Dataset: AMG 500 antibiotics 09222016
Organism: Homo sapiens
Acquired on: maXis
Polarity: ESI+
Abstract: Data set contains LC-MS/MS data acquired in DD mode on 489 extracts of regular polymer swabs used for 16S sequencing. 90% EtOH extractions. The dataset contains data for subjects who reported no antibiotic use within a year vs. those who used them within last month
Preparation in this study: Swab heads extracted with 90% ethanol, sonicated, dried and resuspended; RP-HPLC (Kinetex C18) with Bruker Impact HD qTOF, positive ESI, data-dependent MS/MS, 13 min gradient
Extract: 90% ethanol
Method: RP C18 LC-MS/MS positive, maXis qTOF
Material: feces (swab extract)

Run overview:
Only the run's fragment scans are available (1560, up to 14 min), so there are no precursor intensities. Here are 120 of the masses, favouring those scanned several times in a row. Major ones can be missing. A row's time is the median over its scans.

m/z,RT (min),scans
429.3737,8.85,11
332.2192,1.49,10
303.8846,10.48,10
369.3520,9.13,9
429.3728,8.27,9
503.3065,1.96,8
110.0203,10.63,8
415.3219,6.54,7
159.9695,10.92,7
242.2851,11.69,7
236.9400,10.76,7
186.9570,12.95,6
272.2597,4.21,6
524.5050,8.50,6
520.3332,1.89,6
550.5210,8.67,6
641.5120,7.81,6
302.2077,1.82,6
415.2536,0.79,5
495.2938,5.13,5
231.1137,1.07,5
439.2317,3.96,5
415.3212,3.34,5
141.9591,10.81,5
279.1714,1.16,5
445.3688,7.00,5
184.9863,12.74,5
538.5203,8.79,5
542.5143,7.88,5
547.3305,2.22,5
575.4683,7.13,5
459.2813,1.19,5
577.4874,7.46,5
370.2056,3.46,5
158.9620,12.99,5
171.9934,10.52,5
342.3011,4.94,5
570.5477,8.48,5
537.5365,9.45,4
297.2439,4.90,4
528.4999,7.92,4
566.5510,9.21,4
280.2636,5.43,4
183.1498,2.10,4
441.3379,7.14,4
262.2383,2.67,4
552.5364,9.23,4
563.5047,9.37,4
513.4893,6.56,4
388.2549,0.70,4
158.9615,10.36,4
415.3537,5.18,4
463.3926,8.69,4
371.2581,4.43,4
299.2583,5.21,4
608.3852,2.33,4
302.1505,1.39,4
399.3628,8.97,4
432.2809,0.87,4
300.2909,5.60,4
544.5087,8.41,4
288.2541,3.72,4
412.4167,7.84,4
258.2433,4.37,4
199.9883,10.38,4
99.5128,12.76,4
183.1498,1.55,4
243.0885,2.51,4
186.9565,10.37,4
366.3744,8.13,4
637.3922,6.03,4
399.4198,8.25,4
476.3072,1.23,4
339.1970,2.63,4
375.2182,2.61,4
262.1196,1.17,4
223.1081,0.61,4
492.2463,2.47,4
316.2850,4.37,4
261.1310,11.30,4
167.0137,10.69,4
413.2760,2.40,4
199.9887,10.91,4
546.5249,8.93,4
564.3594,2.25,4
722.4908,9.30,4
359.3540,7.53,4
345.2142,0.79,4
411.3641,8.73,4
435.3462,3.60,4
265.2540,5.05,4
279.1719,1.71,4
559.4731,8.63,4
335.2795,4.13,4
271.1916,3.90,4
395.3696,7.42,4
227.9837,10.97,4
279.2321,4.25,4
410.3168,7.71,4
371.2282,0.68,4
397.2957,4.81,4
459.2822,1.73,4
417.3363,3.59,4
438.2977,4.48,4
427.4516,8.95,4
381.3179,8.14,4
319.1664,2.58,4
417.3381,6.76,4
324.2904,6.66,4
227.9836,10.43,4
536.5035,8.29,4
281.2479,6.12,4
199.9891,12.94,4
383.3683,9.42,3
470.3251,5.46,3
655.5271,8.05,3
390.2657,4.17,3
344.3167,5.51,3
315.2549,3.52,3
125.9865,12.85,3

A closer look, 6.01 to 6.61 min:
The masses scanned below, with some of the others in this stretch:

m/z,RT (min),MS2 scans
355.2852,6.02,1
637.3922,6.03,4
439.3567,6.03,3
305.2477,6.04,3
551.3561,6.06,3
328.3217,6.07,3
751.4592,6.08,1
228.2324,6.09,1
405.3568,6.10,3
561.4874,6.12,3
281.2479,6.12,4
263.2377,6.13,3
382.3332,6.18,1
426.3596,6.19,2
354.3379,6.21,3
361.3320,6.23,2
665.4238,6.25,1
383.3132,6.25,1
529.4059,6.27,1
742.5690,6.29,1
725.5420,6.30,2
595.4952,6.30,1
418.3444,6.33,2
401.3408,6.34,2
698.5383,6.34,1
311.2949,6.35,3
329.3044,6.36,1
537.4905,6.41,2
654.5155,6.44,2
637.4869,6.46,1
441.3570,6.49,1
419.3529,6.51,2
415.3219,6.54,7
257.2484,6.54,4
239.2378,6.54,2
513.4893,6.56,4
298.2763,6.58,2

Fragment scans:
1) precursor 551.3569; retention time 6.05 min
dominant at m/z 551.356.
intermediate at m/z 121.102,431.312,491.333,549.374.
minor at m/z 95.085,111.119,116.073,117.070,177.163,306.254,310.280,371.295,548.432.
Tentative composition C31H51O8+.

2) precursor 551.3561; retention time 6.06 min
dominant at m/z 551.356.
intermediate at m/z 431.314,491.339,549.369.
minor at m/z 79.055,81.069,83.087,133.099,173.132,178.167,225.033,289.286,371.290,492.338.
Tentative composition C29H52NaO8+.

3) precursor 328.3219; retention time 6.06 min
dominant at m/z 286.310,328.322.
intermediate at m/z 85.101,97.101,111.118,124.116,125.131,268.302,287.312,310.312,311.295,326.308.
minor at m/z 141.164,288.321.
Ion C20H42NO2+, likely [M+H]+ of C20H41NO2; structure open. Confidence 0.80.
Peak formulas, by exact mass:
- 85.101 = C6H13+
- 97.101 = C7H13+
- 141.164 = C10H21+
- 268.302 = C18H38N+ (C2H4O2 lost)
- 286.310 = C18H40NO+ (C2H2O lost)
- 310.312 = C20H40NO+ (H2O lost)
- 311.295 = C20H39O2+ (NH3 lost)
- 328.322 = C20H42NO2+ (precursor)

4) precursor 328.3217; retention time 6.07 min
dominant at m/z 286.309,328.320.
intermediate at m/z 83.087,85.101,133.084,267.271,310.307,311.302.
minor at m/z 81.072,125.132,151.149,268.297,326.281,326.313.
Composition C20H42NO2+; not identified further.

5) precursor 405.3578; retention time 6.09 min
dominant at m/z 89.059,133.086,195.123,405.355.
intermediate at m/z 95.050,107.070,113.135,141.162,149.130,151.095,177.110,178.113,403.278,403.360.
Tentatively 2-[2-[2-(2-pentadecoxyethoxy)ethoxy]ethoxy]ethanol, CCCCCCCCCCCCCCCOCCOCCOCCOCCO or a related isomer (C23H48O5, [M+H]+). Confidence 0.63. Class: Organooxygen compounds.
Peak formulas, by exact mass:
- 95.050 = C6H7O+
- 107.070 = C4H11O3+
- 195.123 = C8H19O5+
- 405.355 = C23H49O5+ (precursor)

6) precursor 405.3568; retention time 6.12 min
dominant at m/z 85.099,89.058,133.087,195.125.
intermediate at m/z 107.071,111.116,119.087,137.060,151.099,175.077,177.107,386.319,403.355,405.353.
Tentative composition C23H49O5+. A better scan would help confirm this.

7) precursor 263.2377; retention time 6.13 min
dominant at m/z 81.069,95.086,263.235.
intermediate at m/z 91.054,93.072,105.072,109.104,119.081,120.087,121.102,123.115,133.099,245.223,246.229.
Fragments with one fitting formula: 121.102 C9H13+, 95.086 C7H11+.

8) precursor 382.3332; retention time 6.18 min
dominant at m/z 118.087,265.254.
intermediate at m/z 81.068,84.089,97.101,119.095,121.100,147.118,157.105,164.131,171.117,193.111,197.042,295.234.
Tentatively the lipid FA 18:1 amide of valine (C23H43NO3, [M+H]+). Confidence 0.58.
Peak formulas, by exact mass:
- 97.101 = C7H13+
- 118.087 = C5H12NO2+
- 147.118 = C11H15+
- 171.117 = C13H15+
- 265.254 = C18H33O+

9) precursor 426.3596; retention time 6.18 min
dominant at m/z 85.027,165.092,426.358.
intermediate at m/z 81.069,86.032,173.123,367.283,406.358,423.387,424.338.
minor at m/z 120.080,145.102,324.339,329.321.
Fragments with one fitting formula: 145.102 C11H13+.

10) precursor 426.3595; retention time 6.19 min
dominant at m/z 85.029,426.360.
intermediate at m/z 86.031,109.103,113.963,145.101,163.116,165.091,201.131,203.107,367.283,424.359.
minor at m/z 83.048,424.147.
Tentative formulas, best first: C25H48NO4+ 0.60. If right, neutral C25H47NO4, [M+H]+. Under C25H48NO4+: fragment formulas: 367.283 C22H39O4+, 203.107 C13H15O2+, 165.091 C10H13O2+, 145.101 C11H13+, 109.103 C8H13+, 85.029 C4H5O2+.

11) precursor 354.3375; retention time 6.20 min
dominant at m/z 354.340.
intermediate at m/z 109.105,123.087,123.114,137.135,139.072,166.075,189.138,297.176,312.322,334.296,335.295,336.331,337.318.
Tentative composition C22H44NO2+.

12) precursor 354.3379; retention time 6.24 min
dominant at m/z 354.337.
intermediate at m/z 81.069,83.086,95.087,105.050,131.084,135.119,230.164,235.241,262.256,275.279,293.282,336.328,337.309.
Tentatively the lipid NAE 20:1 (C22H43NO2, [M+H]+). Confidence 0.58.
Peak formulas, by exact mass:
- 81.069 = C6H9+
- 83.086 = C6H11+
- 95.087 = C7H11+
- 131.084 = C10H11+
- 235.241 = C17H31+
- 293.282 = C20H37O+ (C2H7NO lost)
- 336.328 = C22H42NO+ (H2O lost)
- 337.309 = C22H41O2+ (NH3 lost)
- 354.337 = C22H44NO2+ (precursor)

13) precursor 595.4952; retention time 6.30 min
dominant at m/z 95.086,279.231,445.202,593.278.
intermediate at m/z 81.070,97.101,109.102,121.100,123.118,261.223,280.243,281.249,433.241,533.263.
Tentative composition C36H67O6+.

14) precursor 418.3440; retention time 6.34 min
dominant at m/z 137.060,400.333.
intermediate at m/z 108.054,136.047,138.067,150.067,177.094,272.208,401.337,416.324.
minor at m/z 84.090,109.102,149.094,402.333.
Tentative formulas, best first: C25H44N3O2+ 0.79; C23H49NO3P+ 0.16. If right, neutral C25H43N3O2, [M+H]+. Under C25H44N3O2+: fragments: 400.333 C25H42N3O+, 150.067 C7H8N3O+, 138.067 C6H8N3O+, 137.060 C8H9O2+, 109.102 C8H13+. Neutral losses: H2O to 400.333.

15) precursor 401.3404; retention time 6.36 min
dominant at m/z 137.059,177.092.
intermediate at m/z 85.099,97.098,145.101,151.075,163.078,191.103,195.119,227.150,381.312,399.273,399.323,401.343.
Tentative composition C27H45O2+. Confidence 0.83.
Structure candidates for C27H44O2 [M+H]+, most likely first:
- 2,8-dimethyl-2-(4,8,12-trimethyltridecyl)chromen-6-ol, Cc1cc(O)cc2c1OC(C)(CCCC(C)CCCC(C)CCCC(C)C)C=C2: 0.08
- CC(C)=CCCC(C)CCCC(C)CCCC1(C)CCc2cc(O)cc(C)c2O1: 0.04
- CC(=CCCC(C)CCCC1(C)CCc2cc(O)cc(C)c2O1)CCCC(C)C: 0.04
- none of these: 0.84
Peak formulas, by exact mass:
- 137.059 = C8H9O2+
- 145.101 = C11H13+
- 151.075 = C9H11O2+
- 177.092 = C11H13O2+
- 401.343 = C27H45O2+ (precursor)

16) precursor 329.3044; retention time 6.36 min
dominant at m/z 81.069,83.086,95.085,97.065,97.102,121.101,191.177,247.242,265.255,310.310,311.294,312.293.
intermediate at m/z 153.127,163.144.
Ion C20H41O3+, likely [M+H]+ of C20H40O3; structure open. Confidence 0.94. Class: Fatty Acyls.
Structure candidates for C20H40O3 [M+H]+, most likely first:
- ethyl 12-hydroxyoctadecanoate, CCCCCCC(O)CCCCCCCCCCC(=O)OCC: 0.09
- ethyl 10-hydroxyoctadecanoate, CCCCCCCCC(O)CCCCCCCCC(=O)OCC: 0.07
- ethyl 9-hydroxyoctadecanoate, CCCCCCCCCC(O)CCCCCCCC(=O)OCC: 0.06
- none of these: 0.78
Peak formulas, by exact mass:
- 81.069 = C6H9+
- 83.086 = C6H11+
- 95.085 = C7H11+
- 97.065 = C6H9O+
- 97.102 = C7H13+
- 121.101 = C9H13+
- 153.127 = C10H17O+
- 247.242 = C18H31+
- 311.294 = C20H39O2+ (H2O lost)

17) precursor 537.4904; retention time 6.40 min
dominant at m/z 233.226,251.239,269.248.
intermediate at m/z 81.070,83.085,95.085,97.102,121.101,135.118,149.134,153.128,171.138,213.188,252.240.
Composition C34H65O4+; not identified further. Confidence 1.00. Class: Fatty Acyls.
Peak formulas, by exact mass:
- 81.070 = C6H9+
- 83.085 = C6H11+
- 95.085 = C7H11+
- 97.102 = C7H13+
- 121.101 = C9H13+
- 135.118 = C10H15+
- 153.128 = C10H17O+
- 171.138 = C10H19O2+
- 233.226 = C17H29+
- 251.239 = C17H31O+
- 269.248 = C17H33O2+

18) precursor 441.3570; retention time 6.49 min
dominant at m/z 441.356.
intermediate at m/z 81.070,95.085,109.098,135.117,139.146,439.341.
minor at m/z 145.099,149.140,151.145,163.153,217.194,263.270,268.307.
Fragments with one fitting formula: 149.140 C5H17N4O+, 135.117 C10H15+, 81.070 C6H9+.

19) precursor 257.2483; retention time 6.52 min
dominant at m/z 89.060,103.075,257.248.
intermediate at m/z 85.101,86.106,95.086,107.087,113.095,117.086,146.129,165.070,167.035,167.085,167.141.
Composition C16H33O2+; not identified further. Possibly formed in the source. Confidence 0.99.
Peak formulas, by exact mass:
- 85.101 = C6H13+
- 95.086 = C7H11+
- 103.075 = C5H11O2+
- 107.087 = C8H11+
- 113.095 = C7H13O+
- 257.248 = C16H33O2+ (precursor)

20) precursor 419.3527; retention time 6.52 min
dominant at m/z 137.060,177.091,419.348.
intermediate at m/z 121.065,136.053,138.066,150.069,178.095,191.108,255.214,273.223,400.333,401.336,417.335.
Ion C27H47O3+, likely [M+H]+ of C27H46O3; structure open. Confidence 0.90. Class: Prenol lipids.
Structure candidates for C27H46O3 [M+H]+, most likely first:
- Cc1cc(O)cc2c1OC(C)(CCCC(C)CCCC(C)CCCC(C)CO)CC2: 0.30
- none of these: 0.70
Peak formulas, by exact mass:
- 121.065 = C8H9O+
- 137.060 = C8H9O2+
- 177.091 = C11H13O2+
- 191.108 = C12H15O2+
- 273.223 = C19H29O+
- 419.348 = C27H47O3+ (precursor)

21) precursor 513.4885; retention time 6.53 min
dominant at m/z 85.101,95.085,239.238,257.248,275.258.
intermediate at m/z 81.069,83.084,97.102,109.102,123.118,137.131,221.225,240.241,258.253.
Composition C32H65O4+; not identified further. Confidence 1.00. Class: Fatty Acyls.
Peak formulas, by exact mass:
- 81.069 = C6H9+
- 85.101 = C6H13+
- 95.085 = C7H11+
- 97.102 = C7H13+
- 109.102 = C8H13+
- 221.225 = C16H29+
- 239.238 = C16H31O+
- 257.248 = C16H33O2+
- 275.258 = C16H35O3+

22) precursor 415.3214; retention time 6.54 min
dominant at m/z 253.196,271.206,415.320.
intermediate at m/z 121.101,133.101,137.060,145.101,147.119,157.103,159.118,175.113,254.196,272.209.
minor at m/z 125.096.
[M+H]+, C27H42O3, CC1CCC2(OC1)OC1CC3C4CC=C5CC(O)CCC5(C)C4CCC3(C)C1C2C, diosgenin [level 2].
Peak formulas, by exact mass:
- 121.101 = C9H13+
- 133.101 = C10H13+
- 145.101 = C11H13+
- 159.118 = C12H15+
- 175.113 = C12H15O+
- 253.196 = C19H25+
- 271.206 = C19H27O+
- 415.320 = C27H43O3+ (precursor)

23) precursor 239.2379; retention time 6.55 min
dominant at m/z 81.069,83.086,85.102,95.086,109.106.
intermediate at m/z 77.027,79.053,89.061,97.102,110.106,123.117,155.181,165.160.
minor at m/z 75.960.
Composition C16H31O+; not identified further. Confidence 1.00. Class: Fatty Acyls. Possibly formed in the source.
Peak formulas, by exact mass:
- 81.069 = C6H9+
- 83.086 = C6H11+
- 85.102 = C6H13+
- 95.086 = C7H11+
- 97.102 = C7H13+
- 123.117 = C9H15+

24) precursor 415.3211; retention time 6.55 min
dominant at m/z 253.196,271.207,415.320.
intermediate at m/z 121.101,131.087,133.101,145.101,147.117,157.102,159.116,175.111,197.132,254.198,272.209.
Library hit: diosgenin; C27H42O3; [M+H]+; CC1CCC2(OC1)OC1CC3C4CC=C5CC(O)CCC5(C)C4CCC3(C)C1C2C.
Peak formulas, by exact mass:
- 121.101 = C9H13+
- 133.101 = C10H13+
- 145.101 = C11H13+
- 147.117 = C11H15+
- 157.102 = C12H13+
- 159.116 = C12H15+
- 175.111 = C12H15O+
- 197.132 = C15H17+
- 253.196 = C19H25+
- 271.207 = C19H27O+
- 415.320 = C27H43O3+ (precursor)

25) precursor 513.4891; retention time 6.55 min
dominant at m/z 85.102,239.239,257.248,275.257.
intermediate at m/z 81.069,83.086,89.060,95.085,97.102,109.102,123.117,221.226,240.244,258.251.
Composition C32H65O4+; not identified further. Confidence 1.00. Class: Fatty Acyls.
Peak formulas, by exact mass:
- 81.069 = C6H9+
- 83.086 = C6H11+
- 85.102 = C6H13+
- 95.085 = C7H11+
- 97.102 = C7H13+
- 109.102 = C8H13+
- 123.117 = C9H15+
- 221.226 = C16H29+
- 239.239 = C16H31O+
- 257.248 = C16H33O2+
- 275.257 = C16H35O3+

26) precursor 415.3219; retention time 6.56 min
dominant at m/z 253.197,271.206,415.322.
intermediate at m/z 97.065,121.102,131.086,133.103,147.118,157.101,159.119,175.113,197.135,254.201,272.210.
[M+H]+, C27H42O3, CC1CCC2(OC1)OC1CC3C4CC=C5CC(O)CCC5(C)C4CCC3(C)C1C2C, diosgenin [level 2].
Peak formulas, by exact mass:
- 121.102 = C9H13+
- 131.086 = C10H11+
- 147.118 = C11H15+
- 157.101 = C12H13+
- 175.113 = C12H15O+
- 253.197 = C19H25+
- 271.206 = C19H27O+
- 415.322 = C27H43O3+ (precursor)

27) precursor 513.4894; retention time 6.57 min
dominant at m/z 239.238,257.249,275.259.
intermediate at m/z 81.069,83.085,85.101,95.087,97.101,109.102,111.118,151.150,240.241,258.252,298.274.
Composition C32H65O4+; not identified further. Confidence 1.00.
Peak formulas, by exact mass:
- 81.069 = C6H9+
- 83.085 = C6H11+
- 85.101 = C6H13+
- 95.087 = C7H11+
- 97.101 = C7H13+
- 109.102 = C8H13+
- 239.238 = C16H31O+
- 257.249 = C16H33O2+
- 275.259 = C16H35O3+

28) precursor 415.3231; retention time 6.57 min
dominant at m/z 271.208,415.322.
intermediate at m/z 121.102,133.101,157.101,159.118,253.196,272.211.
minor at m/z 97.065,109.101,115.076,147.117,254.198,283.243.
C27H42O3, seen as [M+H]+. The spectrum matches diosgenin, CC1CCC2(OC1)OC1CC3C4CC=C5CC(O)CCC5(C)C4CCC3(C)C1C2C (MSI level 2).
Peak formulas, by exact mass:
- 109.101 = C8H13+
- 121.102 = C9H13+
- 133.101 = C10H13+
- 147.117 = C11H15+
- 157.101 = C12H13+
- 253.196 = C19H25+
- 271.208 = C19H27O+
- 283.243 = C21H31+
- 415.322 = C27H43O3+ (precursor)

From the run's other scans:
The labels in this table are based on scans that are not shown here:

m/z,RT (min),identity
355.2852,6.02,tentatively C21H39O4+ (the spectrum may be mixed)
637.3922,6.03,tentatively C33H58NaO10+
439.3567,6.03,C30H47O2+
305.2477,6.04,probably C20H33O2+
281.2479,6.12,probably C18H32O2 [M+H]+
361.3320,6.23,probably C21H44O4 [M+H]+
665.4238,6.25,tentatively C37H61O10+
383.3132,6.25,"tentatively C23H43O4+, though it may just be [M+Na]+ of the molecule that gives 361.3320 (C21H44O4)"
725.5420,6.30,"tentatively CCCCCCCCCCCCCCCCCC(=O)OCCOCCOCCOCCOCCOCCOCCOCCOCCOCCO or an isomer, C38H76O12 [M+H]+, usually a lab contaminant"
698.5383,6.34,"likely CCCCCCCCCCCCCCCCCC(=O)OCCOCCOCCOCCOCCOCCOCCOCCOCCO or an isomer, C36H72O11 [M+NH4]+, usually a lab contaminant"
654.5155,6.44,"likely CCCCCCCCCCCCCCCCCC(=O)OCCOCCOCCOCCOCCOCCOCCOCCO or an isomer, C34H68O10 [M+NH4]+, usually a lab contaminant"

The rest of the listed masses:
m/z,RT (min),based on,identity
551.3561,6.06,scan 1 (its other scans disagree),tentatively C31H51O8+
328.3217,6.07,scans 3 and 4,probably C20H41NO2 [M+H]+
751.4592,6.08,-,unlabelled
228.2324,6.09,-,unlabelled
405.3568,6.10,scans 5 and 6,"tentatively 2-[2-[2-(2-pentadecoxyethoxy)ethoxy]ethoxy]ethanol or an isomer, C23H48O5 [M+H]+, usually a lab contaminant"
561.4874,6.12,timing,probably [2M+H]+ of the molecule that gives 281.2479 (C18H32O2)
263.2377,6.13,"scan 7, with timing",probably [M+H-H2O]+ of the molecule that gives 281.2479 (C18H32O2)
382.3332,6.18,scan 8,"tentatively FA 18:1 amide of valine, C23H43NO3 [M+H]+"
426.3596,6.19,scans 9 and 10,unlabelled
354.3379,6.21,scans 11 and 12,"tentatively NAE 20:1, C22H43NO2 [M+H]+"
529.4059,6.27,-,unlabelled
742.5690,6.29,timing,"probably [M+NH4]+ of the molecule that gives 725.5420 (C38H76O12), usually a lab contaminant"
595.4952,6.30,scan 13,tentatively C36H67O6+
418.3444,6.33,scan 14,unlabelled
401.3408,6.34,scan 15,tentatively C27H45O2+
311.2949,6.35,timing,probably [M+H-H2O]+ of the molecule that gives 329.3044 (C20H40O3)
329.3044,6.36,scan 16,probably C20H40O3 [M+H]+
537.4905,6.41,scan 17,C34H65O4+
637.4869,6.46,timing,"probably [M+H]+ of the molecule that gives 654.5155 (C34H68O10), usually a lab contaminant"
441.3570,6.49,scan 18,unlabelled
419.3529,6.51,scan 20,probably C27H46O3 [M+H]+
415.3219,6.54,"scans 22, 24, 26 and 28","putatively diosgenin, C27H42O3 [M+H]+"
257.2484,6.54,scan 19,C16H33O2+
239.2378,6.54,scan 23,C16H31O+
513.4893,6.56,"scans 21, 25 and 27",C32H65O4+
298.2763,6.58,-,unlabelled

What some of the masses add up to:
- At 6.12 min, 3 masses probably come from one molecule, C18H32O2: 281.2479 [M+H]+, 263.2377 [M+H-H2O]+ and 561.4874 [2M+H]+.
- At 6.30 min, 2 masses probably come from one molecule, tentatively CCCCCCCCCCCCCCCCCC(=O)OCCOCCOCCOCCOCCOCCOCCOCCOCCOCCO or an isomer (C38H76O12), usually a lab contaminant: 725.5420 [M+H]+ and 742.5690 [M+NH4]+.
- At 6.36 min, 2 masses probably come from one molecule, C20H40O3: 329.3044 [M+H]+ and 311.2949 [M+H-H2O]+.
- At 6.44 min, 2 masses probably come from one molecule, likely CCCCCCCCCCCCCCCCCC(=O)OCCOCCOCCOCCOCCOCCOCCOCCO or an isomer (C34H68O10), usually a lab contaminant: 654.5155 [M+NH4]+ and 637.4869 [M+H]+.